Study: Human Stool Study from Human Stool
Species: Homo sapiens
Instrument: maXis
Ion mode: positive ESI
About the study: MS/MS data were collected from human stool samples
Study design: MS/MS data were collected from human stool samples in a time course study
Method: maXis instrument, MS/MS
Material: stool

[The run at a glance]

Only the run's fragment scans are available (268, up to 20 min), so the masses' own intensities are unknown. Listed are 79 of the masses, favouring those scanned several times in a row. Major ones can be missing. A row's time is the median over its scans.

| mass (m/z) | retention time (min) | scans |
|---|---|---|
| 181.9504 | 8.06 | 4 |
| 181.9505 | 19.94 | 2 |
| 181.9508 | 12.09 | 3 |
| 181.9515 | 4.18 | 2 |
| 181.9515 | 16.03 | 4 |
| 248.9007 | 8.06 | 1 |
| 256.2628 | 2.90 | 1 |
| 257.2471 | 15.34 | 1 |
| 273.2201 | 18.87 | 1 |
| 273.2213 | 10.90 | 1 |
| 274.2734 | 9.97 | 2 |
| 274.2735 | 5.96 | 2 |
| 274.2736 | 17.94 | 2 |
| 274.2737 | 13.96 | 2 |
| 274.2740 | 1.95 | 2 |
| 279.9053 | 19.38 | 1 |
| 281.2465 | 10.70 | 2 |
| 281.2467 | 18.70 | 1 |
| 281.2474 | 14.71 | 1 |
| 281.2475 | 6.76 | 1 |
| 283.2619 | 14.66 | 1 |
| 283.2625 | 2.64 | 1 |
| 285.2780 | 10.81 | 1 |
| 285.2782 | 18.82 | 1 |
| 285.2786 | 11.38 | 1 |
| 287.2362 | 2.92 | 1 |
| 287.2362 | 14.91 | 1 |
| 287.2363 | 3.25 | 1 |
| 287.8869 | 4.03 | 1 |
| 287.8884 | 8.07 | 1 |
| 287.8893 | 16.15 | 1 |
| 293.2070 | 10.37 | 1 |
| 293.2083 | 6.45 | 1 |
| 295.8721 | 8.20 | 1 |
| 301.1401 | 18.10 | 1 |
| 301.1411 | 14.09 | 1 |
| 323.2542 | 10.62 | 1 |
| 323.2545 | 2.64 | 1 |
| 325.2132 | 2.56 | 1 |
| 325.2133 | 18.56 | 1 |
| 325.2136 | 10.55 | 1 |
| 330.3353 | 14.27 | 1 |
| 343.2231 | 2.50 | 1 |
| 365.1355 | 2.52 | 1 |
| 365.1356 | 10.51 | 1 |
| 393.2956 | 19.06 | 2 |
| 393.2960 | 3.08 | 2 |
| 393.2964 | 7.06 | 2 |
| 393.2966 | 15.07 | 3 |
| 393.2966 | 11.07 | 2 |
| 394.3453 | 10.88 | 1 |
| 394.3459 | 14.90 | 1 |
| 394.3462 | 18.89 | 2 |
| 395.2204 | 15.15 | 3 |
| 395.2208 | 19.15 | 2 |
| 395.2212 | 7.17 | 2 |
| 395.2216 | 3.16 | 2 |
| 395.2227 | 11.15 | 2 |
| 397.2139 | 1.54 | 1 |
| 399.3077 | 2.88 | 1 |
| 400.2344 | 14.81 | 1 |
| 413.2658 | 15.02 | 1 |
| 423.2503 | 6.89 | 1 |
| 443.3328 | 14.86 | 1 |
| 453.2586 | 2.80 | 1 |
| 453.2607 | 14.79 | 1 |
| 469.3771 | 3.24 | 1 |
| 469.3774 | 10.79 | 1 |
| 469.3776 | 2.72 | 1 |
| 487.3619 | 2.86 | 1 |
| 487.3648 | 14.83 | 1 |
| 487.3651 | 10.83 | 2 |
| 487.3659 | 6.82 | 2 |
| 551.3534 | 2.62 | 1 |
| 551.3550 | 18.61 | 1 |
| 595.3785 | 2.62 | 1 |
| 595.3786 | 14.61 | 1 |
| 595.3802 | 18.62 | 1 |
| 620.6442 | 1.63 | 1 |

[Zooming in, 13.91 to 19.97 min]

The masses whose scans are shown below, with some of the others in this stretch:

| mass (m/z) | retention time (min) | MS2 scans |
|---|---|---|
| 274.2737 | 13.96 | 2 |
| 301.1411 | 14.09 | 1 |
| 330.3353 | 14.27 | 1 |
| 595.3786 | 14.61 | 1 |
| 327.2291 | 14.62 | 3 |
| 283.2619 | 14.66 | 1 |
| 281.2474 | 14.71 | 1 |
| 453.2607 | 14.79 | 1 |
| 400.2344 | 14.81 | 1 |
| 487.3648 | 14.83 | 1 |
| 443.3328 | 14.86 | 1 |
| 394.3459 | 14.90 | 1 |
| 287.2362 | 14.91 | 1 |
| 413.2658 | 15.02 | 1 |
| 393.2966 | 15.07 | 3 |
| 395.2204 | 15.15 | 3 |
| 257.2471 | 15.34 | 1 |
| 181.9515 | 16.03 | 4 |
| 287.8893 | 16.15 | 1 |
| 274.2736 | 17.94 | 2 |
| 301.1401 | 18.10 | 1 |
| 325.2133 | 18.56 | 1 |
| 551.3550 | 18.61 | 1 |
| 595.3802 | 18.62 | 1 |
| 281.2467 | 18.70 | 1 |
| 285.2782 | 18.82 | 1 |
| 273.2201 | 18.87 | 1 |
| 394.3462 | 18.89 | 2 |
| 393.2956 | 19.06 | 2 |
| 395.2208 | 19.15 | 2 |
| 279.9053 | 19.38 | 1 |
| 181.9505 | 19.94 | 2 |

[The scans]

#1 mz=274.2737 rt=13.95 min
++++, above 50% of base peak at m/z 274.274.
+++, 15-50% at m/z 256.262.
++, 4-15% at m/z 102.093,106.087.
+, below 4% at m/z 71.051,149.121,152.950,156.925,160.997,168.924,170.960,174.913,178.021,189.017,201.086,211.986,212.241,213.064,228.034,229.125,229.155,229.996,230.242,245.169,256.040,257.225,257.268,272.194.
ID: Tentative composition C16H36NO2+. Estimated probability 0.87.
Fragment ions:
102.093 C5H12NO+
106.087 C4H12NO2+
256.262 C16H34NO+ (loss of H2O)
274.274 C16H36NO2+ (precursor)
Chance of each structure:
Palmitic acid, CCCCCCCCCCCCCCCC(=O)O as [M+NH4]+ 0.22
Lauryldiethanolamine, CCCCCCCCCCCCN(CCO)CCO as [M+H]+ 0.03
other 0.75

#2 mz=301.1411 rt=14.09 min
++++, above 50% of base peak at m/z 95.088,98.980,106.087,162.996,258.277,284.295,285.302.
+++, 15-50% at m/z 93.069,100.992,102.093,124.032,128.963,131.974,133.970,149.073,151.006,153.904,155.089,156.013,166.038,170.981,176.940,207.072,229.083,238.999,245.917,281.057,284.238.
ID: Tentative composition C16H22NaO4+. This spectrum alone may not be enough to confirm it. Much of the strong signal is not assigned to this ion.

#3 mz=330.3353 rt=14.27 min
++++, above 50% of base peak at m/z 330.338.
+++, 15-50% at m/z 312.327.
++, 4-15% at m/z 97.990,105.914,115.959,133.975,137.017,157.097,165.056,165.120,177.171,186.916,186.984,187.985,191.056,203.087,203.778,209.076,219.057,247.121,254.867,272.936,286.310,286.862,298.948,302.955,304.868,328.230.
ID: Tentative composition C20H44NO2+. A better scan would help confirm this.

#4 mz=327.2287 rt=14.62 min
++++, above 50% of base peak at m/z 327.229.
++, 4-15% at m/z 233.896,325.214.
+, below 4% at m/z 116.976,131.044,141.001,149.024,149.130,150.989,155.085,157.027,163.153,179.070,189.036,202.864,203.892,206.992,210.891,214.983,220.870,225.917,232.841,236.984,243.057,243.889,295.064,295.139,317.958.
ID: Tentative composition C20H32NaO2+. Another ion of the same compound would help confirm this.

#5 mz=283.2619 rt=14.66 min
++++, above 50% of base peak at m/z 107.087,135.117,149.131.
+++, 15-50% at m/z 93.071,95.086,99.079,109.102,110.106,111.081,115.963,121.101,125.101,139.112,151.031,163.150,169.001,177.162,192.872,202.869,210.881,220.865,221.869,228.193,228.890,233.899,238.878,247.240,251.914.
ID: Tentative composition C18H35O2+. Much of the strong signal is not assigned to this ion.

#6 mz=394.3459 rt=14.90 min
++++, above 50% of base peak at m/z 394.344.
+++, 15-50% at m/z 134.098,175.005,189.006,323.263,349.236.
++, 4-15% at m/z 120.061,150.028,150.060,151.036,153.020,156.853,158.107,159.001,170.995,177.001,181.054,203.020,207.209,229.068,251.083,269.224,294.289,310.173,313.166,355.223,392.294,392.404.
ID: Tentative composition C28H44N+. A better scan would help confirm this. Much of the strong signal is not assigned to this ion.

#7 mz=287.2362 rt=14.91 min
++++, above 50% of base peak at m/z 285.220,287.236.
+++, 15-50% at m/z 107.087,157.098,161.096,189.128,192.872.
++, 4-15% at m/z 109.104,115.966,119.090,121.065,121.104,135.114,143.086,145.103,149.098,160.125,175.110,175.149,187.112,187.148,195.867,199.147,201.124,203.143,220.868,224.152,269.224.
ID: Ion formula C20H31O+; adduct and structure open.

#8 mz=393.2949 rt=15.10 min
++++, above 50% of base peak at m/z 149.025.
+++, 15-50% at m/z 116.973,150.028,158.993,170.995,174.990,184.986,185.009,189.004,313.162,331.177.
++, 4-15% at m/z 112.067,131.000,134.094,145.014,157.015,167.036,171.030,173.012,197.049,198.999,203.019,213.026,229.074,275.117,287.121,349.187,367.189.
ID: No confident formula. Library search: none.

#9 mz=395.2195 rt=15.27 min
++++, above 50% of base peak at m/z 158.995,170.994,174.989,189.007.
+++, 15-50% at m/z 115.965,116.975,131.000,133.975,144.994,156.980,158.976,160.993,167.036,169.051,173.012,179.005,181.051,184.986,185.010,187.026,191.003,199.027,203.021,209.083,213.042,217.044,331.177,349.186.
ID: Reads as metal adduct ion. A better scan would help confirm this. Estimated probability 0.57.

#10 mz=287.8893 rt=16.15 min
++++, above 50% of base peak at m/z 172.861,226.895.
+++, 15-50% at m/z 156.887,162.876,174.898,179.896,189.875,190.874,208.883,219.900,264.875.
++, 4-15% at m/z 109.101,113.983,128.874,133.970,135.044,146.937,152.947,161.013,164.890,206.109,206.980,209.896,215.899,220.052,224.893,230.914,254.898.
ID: No confident formula. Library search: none.

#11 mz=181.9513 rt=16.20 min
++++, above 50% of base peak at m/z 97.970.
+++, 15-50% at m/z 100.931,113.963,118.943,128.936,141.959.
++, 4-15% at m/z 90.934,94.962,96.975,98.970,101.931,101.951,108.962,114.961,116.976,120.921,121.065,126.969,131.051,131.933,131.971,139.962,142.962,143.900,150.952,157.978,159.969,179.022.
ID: Reads as inorganic or metal-containing ion. Estimated probability 0.80.

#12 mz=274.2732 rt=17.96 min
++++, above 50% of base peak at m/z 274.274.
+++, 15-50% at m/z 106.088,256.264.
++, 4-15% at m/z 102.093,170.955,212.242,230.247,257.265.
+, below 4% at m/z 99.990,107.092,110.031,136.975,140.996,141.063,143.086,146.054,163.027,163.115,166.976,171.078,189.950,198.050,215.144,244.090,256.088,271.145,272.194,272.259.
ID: Tentative composition C16H36NO2+.

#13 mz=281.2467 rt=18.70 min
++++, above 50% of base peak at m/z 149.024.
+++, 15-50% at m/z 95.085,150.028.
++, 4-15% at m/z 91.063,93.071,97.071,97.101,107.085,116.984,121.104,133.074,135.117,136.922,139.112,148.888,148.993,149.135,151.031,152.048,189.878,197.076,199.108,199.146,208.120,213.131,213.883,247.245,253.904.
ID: By mass alone: 97.101 C7H13+, 93.071 C7H9+. No confident formula. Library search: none.

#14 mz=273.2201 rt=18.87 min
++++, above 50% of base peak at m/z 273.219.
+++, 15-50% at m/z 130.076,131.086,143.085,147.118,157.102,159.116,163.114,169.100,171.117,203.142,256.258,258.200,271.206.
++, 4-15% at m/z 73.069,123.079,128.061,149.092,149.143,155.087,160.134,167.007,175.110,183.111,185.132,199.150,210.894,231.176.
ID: Tentative composition C19H29O+. Estimated probability 0.69.
Fragment ions:
123.079 C8H11O+
131.086 C10H11+
143.085 C11H11+
147.118 C11H15+
157.102 C12H13+
159.116 C12H15+
163.114 C11H15O+
171.117 C13H15+
175.110 C12H15O+ (loss of C7H14)
185.132 C14H17+ (loss of C5H12O)
199.150 C15H19+ (loss of C4H10O)
203.142 C14H19O+ (loss of C5H10)
231.176 C16H23O+ (loss of C3H6)
273.219 C19H29O+ (precursor)

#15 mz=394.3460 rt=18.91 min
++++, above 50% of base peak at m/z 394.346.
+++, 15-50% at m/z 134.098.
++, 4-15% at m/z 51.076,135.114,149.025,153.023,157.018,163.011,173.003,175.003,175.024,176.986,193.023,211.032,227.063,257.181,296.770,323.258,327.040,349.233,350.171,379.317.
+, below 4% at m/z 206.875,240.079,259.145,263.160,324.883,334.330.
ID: Tentative composition C28H44N+. A better scan would help confirm this.

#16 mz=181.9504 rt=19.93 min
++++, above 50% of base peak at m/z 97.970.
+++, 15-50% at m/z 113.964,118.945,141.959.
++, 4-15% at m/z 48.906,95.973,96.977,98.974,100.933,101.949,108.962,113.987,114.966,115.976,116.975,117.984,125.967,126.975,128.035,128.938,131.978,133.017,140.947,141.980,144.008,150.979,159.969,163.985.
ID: Reads as inorganic or metal-containing ion. Estimated probability 0.80.

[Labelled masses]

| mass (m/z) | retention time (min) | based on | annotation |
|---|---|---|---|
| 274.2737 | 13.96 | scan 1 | tentatively C16H36NO2+ |
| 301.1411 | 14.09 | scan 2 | tentatively C16H22NaO4+ (the spectrum may be mixed) |
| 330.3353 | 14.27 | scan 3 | tentatively C20H44NO2+ |
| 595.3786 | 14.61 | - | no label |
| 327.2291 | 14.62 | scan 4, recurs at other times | tentatively C20H32NaO2+ (perhaps background, or a peak's tail) |
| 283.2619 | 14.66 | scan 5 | tentatively C18H35O2+ (the spectrum may be mixed) |
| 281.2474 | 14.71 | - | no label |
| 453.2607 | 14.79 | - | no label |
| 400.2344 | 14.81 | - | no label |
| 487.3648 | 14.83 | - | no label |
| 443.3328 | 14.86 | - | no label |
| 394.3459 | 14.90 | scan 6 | tentatively C28H44N+ (the spectrum may be mixed) |
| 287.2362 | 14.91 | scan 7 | probably C20H31O+ |
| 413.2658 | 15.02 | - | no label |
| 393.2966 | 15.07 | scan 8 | no label |
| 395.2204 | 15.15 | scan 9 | probably a metal adduct ion |
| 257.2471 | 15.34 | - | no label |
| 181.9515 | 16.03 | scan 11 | probably an inorganic or metal-containing ion |
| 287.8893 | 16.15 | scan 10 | no label |
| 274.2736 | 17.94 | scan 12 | tentatively C16H36NO2+ |
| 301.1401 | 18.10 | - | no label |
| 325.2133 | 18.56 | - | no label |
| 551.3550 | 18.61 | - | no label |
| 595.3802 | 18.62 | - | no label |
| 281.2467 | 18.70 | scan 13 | no label |
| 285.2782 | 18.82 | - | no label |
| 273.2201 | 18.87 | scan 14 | tentatively C19H29O+ |
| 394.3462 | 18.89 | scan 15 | tentatively C28H44N+ |
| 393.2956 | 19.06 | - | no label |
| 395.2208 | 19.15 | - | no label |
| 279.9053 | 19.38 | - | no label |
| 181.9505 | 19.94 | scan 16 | probably an inorganic or metal-containing ion |